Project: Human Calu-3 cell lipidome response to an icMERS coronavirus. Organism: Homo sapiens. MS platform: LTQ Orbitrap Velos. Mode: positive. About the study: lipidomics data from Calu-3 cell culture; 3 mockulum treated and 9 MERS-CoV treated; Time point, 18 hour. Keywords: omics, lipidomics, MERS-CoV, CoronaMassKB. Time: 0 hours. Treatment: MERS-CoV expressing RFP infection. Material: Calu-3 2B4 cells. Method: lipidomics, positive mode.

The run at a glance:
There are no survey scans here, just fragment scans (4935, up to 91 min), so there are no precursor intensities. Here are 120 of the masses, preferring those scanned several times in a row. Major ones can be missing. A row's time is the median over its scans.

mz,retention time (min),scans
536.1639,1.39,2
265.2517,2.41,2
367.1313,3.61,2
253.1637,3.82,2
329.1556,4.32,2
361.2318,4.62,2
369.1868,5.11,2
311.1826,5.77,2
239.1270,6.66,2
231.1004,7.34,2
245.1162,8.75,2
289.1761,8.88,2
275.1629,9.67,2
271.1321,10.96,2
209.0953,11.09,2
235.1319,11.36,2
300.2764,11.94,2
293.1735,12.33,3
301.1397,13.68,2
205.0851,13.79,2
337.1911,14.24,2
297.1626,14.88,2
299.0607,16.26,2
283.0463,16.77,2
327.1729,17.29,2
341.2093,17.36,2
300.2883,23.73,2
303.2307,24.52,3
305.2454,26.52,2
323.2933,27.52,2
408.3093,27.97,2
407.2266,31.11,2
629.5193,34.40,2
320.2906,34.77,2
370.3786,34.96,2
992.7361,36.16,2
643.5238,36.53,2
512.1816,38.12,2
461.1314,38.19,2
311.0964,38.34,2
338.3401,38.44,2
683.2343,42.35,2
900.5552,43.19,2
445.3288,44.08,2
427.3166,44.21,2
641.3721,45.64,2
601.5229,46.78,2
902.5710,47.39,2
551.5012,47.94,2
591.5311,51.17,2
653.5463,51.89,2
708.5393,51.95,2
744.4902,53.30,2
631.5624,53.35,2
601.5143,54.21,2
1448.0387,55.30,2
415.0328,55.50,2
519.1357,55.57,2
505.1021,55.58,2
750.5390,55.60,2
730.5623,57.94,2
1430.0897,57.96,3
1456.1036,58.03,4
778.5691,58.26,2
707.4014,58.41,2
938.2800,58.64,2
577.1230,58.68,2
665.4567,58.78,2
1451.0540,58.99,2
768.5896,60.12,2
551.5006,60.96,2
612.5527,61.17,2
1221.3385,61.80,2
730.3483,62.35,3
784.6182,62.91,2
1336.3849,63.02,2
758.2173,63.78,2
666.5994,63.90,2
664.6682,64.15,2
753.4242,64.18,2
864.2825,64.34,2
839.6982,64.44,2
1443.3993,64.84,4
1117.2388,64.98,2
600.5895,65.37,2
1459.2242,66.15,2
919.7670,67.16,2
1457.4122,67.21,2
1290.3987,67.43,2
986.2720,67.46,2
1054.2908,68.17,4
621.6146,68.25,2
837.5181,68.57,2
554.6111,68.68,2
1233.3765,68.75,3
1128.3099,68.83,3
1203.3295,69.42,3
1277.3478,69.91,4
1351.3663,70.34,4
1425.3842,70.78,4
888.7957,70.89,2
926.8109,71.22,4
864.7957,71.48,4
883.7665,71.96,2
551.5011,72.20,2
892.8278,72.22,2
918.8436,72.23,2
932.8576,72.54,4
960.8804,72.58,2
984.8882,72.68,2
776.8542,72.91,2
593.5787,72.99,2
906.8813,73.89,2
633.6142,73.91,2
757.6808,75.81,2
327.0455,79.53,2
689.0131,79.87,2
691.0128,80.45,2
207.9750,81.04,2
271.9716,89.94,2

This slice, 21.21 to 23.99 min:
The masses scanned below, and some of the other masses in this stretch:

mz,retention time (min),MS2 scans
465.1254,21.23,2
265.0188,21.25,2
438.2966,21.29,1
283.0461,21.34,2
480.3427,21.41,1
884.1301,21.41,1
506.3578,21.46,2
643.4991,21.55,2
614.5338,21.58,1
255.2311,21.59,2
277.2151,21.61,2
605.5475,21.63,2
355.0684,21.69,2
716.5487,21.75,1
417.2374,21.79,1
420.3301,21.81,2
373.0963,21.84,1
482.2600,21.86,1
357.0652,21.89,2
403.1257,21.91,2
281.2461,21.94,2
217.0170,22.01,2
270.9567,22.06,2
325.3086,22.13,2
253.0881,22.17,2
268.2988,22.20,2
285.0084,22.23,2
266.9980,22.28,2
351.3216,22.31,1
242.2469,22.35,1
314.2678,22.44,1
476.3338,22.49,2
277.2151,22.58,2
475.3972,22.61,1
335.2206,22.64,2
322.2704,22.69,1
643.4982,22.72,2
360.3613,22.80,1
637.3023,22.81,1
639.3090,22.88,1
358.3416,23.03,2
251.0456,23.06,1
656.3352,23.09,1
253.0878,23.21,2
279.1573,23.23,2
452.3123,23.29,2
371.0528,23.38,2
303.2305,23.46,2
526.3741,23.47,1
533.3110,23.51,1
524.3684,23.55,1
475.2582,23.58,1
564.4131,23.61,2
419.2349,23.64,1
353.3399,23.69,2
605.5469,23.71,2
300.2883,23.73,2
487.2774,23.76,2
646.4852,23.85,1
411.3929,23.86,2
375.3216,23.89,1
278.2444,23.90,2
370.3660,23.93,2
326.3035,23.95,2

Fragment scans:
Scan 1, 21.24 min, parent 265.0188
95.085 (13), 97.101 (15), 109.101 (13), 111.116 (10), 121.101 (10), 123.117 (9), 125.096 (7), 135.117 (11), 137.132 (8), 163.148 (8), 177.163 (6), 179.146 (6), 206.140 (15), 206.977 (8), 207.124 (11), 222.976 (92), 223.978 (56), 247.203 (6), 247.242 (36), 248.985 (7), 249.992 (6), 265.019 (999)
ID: No confident formula. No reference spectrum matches.

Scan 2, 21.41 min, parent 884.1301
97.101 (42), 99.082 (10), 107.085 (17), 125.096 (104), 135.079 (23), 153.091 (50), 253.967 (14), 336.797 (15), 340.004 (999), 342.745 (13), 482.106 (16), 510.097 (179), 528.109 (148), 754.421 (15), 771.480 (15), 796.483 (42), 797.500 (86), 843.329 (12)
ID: Small ions: 153.091 C9H13O2+, 125.096 C8H13O+. No confident formula. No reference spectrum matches.

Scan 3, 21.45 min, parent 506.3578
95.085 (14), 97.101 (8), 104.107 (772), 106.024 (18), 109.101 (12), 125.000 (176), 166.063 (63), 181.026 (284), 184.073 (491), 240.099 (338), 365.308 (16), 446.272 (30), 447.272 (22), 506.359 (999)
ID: A weak lead: LPC O-18:2, C26H52NO6P, [M+H]+.
Peak formulas, by exact mass:
  104.107: C5H14NO+
  125.000: C2H6O4P+
  166.063: C5H13NO3P+
  181.026: C5H10O5P+
  184.073: C5H15NO4P+
  240.099: C8H19NO5P+
  506.359: C26H53NO6P+ precursor

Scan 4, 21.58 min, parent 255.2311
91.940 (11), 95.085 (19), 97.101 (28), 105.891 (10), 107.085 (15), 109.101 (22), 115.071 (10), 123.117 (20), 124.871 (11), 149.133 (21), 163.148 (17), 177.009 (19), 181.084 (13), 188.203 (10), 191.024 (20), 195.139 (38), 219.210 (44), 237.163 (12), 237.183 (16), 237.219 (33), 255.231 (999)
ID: Ion formula C16H31O2+; adduct and structure open.

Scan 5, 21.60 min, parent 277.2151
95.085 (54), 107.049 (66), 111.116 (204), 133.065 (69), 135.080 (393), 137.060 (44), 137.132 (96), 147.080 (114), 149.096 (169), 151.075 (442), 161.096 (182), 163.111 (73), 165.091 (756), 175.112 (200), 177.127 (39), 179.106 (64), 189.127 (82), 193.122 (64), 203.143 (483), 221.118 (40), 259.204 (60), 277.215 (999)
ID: Ion formula C18H29O2+; adduct and structure open.
Peak formulas, by exact mass:
  95.085: C7H11+
  107.049: C7H7O+
  111.116: C8H15+
  133.065: C9H9O+
  135.080: C9H11O+
  137.060: C8H9O2+
  137.132: C10H17+
  147.080: C10H11O+
  149.096: C10H13O+
  151.075: C9H11O2+
  161.096: C11H13O+
  163.111: C11H15O+
  165.091: C10H13O2+
  175.112: C12H15O+
  177.127: C12H17O+
  179.106: C11H15O2+ (C7H14 lost)
  189.127: C13H17O+ (C5H12O lost)
  193.122: C12H17O2+ (C6H12 lost)
  203.143: C14H19O+ (C4H10O lost)
  259.204: C18H27O+ (H2O lost)
  277.215: C18H29O2+ precursor

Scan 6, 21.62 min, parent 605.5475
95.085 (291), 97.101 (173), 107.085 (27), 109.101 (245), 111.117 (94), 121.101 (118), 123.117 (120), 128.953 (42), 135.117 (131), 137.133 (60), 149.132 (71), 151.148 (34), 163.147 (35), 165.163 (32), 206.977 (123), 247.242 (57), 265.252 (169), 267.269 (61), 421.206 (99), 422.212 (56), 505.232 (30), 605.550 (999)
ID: Likely formula C39H74O5 ([M+H-H2O]+, ion C39H73O4+). Class: Glycerolipids.
Peak formulas, by exact mass:
  95.085: C7H11+
  97.101: C7H13+
  107.085: C8H11+
  109.101: C8H13+
  111.117: C8H15+
  121.101: C9H13+
  123.117: C9H15+
  135.117: C10H15+
  137.133: C10H17+
  149.132: C11H17+
  151.148: C11H19+
  163.147: C12H19+
  165.163: C12H21+
  247.242: C18H31+
  265.252: C18H33O+
  267.269: C18H35O+
  605.550: C39H73O4+ precursor

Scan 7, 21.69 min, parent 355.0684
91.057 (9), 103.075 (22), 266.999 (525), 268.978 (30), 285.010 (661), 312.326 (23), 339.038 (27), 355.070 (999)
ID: Likely siloxane background ion.

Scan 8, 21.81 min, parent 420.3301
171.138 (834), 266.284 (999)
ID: Tentative composition C22H46NO6+.
Peak formulas, by exact mass:
  171.138: C10H19O2+
  266.284: C18H36N+

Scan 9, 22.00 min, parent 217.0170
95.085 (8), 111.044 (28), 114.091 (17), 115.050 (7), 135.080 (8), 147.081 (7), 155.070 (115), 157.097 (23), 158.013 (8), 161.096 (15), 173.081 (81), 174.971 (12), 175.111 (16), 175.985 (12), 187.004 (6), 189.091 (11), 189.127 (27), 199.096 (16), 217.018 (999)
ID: Neutral losses: C3H6 to 174.971. Small ions: 111.044 C6H7O2+. No confident formula. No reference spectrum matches.

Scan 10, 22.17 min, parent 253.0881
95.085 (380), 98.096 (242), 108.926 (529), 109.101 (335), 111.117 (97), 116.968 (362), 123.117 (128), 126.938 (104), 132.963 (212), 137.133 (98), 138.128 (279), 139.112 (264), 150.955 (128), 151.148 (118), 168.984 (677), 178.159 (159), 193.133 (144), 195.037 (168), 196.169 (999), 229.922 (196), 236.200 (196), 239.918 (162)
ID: Small ions: 139.112 C9H15O+, 123.117 C9H15+, 111.117 C8H15+, 109.101 C8H13+, 95.085 C7H11+. No confident formula. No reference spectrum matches.

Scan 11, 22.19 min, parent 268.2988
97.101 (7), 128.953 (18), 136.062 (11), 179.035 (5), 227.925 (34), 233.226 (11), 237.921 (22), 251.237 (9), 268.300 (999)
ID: Tentative composition C18H38N+.

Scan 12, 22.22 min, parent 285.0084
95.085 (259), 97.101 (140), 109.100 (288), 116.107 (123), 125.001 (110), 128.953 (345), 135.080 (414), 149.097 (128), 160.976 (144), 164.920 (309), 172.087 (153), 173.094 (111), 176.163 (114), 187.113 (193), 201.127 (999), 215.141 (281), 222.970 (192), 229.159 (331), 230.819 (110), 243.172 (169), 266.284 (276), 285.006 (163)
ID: No confident formula. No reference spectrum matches.

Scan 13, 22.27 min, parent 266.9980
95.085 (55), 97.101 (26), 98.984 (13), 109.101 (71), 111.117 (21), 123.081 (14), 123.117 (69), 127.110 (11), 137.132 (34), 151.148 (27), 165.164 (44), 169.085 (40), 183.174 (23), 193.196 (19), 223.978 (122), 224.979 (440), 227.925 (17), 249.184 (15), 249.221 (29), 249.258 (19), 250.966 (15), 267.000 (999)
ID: No confident formula. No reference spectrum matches.

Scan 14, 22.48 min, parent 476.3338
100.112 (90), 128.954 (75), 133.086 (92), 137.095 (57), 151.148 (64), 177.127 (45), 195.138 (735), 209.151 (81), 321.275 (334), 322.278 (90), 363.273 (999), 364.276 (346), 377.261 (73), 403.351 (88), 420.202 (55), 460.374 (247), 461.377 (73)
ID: Small ions: 151.148 C11H19+, 133.086 C6H13O3+, 100.112 C6H14N+. No confident formula. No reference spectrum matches.

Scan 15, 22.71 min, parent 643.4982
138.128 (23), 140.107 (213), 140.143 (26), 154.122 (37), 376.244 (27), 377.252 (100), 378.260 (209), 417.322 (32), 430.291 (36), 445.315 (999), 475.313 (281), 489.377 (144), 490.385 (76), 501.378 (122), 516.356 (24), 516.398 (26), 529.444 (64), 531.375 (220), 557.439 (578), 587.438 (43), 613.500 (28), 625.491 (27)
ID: Small ions: 140.107 C8H14NO+. Candidate ion formulas, none certain: C34H67N4O7+ 0.11. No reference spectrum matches.

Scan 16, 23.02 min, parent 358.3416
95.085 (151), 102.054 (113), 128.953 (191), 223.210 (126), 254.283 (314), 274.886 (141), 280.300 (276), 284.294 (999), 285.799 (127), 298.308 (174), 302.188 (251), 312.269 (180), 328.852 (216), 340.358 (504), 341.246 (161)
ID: Small ions: 102.054 C4H8NO2+, 95.085 C7H11+. No confident formula. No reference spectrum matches.

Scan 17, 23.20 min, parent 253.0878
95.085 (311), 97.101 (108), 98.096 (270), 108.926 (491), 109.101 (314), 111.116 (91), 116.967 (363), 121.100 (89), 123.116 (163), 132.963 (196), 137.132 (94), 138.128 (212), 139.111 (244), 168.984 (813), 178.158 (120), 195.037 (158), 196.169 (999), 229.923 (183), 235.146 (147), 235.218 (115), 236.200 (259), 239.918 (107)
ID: Small ions: 123.116 C9H15+, 111.116 C8H15+, 109.101 C8H13+, 97.101 C7H13+, 95.085 C7H11+. No confident formula. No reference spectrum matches.

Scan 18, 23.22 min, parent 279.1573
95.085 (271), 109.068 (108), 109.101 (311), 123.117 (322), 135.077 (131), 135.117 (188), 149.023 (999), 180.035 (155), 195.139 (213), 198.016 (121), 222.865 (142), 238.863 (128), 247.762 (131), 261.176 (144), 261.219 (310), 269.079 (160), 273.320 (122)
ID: Likely formula C16H22O4 ([M+H]+, ion C16H23O4+). Class: Benzene and substituted derivatives.
Peak formulas, by exact mass:
  95.085: C7H11+
  109.101: C8H13+
  123.117: C9H15+
  135.117: C10H15+
  149.023: C8H5O3+
Structure candidates for C16H22O4 [M+H]+, most likely first:
  Dibutyl phthalate, CCCCOC(=O)c1ccccc1C(=O)OCCCC (0.09)
  Octyl hydrogen phthalate, CCCCCCCCOC(=O)c1ccccc1C(=O)O (0.04)
  Diisobutyl phthalate, CC(C)COC(=O)c1ccccc1C(=O)OCC(C)C (0.03)
  not listed (0.84)

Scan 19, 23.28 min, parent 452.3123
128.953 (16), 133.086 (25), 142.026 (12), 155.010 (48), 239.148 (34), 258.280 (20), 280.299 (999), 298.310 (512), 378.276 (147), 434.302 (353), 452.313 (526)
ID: A weak lead: LPE O-17:1, C22H46NO6P, [M+H]+.
Peak formulas, by exact mass:
  155.010: C3H8O5P+
  280.299: C19H38N+
  298.310: C19H40NO+
  378.276: C19H41NO4P+ (C3H6O2 lost)
  434.302: C22H45NO5P+ (H2O lost)
  452.313: C22H47NO6P+ precursor

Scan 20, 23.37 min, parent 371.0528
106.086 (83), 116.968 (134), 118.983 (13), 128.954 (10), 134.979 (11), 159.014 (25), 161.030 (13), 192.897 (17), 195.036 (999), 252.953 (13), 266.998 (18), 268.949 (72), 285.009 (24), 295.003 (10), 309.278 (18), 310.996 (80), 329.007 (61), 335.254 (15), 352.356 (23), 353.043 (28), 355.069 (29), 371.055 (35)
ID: Likely metal adduct ion. This scan alone may not settle the call.

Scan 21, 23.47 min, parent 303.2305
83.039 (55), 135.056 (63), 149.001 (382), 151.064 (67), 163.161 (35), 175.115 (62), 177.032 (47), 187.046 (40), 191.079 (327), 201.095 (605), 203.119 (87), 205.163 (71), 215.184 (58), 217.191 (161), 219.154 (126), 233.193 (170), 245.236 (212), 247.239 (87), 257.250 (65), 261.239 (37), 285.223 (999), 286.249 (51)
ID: Tentative composition C20H31O2+. Some main peaks are unassigned, so the spectrum may be mixed.

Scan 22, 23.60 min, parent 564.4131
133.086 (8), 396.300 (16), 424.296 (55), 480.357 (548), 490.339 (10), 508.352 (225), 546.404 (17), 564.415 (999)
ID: Tentative composition C35H54N3O3+.
Peak formulas, by exact mass:
  424.296: C26H38N3O2+
  480.357: C30H46N3O2+ (C5H8O lost)
  508.352: C31H46N3O3+ (C4H8 lost)
  564.415: C35H54N3O3+ precursor

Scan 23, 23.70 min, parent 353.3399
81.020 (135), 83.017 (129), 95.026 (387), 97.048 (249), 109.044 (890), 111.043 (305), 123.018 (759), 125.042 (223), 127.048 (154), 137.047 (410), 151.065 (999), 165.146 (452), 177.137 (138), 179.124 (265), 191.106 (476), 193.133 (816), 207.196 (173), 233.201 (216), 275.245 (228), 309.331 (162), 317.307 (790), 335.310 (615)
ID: Ion formula C23H45O2+; adduct and structure open. This scan alone may not settle the call. Some main peaks are unassigned, so the spectrum may be mixed.

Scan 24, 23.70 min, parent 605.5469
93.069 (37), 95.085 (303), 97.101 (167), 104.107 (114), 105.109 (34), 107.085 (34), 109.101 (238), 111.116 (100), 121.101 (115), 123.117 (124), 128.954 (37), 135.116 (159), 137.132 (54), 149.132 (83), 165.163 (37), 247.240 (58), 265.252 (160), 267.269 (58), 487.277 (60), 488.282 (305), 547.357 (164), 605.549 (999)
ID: Ion formula C39H73O4+; adduct and structure open. Class: Glycerolipids.
Peak formulas, by exact mass:
  93.069: C7H9+
  95.085: C7H11+
  97.101: C7H13+
  107.085: C8H11+
  109.101: C8H13+
  111.116: C8H15+
  121.101: C9H13+
  123.117: C9H15+
  135.116: C10H15+
  137.132: C10H17+
  149.132: C11H17+
  165.163: C12H21+
  265.252: C18H33O+
  267.269: C18H35O+
  605.549: C39H73O4+ precursor

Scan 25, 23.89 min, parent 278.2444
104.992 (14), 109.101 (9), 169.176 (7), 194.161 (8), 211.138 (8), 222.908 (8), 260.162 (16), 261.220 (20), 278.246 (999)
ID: Tentative composition C16H33NNaO+.

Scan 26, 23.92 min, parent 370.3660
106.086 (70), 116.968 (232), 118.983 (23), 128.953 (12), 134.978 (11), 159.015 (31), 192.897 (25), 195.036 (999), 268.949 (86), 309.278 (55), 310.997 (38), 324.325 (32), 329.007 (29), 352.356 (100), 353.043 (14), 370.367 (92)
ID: Ion formula C23H48NO2+; adduct and structure open. This scan alone may not settle the call. Some main peaks are unassigned, so the spectrum may be mixed.

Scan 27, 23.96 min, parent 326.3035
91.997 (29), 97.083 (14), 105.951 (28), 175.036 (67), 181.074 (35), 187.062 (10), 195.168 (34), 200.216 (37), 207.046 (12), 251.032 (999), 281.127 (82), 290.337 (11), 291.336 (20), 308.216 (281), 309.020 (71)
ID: Ion formula C20H40NO2+; adduct and structure open. Some main peaks are unassigned, so the spectrum may be mixed.

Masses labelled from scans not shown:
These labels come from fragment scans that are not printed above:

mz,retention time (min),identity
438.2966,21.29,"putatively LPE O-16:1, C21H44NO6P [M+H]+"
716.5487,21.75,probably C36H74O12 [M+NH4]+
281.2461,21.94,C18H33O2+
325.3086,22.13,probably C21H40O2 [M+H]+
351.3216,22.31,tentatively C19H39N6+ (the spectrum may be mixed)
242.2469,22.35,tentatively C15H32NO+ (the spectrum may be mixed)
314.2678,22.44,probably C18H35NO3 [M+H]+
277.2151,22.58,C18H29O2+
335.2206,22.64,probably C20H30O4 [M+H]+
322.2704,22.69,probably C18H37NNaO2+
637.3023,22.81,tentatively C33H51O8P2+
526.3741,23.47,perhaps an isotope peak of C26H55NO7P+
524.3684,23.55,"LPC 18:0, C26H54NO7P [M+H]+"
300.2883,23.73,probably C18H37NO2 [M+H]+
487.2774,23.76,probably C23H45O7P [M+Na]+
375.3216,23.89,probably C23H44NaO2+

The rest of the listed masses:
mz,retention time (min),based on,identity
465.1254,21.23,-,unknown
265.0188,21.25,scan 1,unknown
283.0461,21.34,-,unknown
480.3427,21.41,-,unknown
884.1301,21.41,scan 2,unknown
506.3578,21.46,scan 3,"tentatively LPC O-18:2, C26H52NO6P [M+H]+"
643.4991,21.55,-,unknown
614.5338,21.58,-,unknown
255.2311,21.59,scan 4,probably C16H31O2+
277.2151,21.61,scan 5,C18H29O2+
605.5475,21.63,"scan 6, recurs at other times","probably C39H74O5 [M+H-H2O]+ (perhaps background, or a peak's tail)"
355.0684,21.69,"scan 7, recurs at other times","probably a siloxane background ion (perhaps background, or a peak's tail)"
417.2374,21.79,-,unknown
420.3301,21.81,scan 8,tentatively C22H46NO6+
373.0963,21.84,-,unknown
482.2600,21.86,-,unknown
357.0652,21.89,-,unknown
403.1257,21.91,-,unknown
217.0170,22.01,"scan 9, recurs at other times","unknown (perhaps background, or a peak's tail)"
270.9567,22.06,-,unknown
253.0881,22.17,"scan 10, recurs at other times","unknown (perhaps background, or a peak's tail)"
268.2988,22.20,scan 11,tentatively C18H38N+
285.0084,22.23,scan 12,unknown
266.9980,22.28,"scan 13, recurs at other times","unknown (perhaps background, or a peak's tail)"
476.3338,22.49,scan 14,unknown
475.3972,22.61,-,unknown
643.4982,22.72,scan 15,unknown
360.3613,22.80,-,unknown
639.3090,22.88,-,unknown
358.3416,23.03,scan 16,unknown
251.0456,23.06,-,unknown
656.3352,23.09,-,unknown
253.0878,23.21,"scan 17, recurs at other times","unknown (perhaps background, or a peak's tail)"
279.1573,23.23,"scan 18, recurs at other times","probably C16H22O4 [M+H]+ (perhaps background, or a peak's tail)"
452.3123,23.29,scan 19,"tentatively LPE O-17:1, C22H46NO6P [M+H]+"
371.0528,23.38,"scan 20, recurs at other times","probably a metal adduct ion (perhaps background, or a peak's tail)"
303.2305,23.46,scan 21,tentatively C20H31O2+ (the spectrum may be mixed)
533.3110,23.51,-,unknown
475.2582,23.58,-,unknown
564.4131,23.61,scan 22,tentatively C35H54N3O3+
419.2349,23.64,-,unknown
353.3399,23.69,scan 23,probably C23H45O2+ (the spectrum may be mixed)
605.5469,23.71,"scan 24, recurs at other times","C39H73O4+ (perhaps background, or a peak's tail)"
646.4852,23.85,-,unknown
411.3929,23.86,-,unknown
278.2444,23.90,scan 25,tentatively C16H33NNaO+
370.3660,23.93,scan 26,probably C23H48NO2+ (the spectrum may be mixed)
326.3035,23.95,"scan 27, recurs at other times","probably C20H40NO2+ (the spectrum may be mixed) (perhaps background, or a peak's tail)"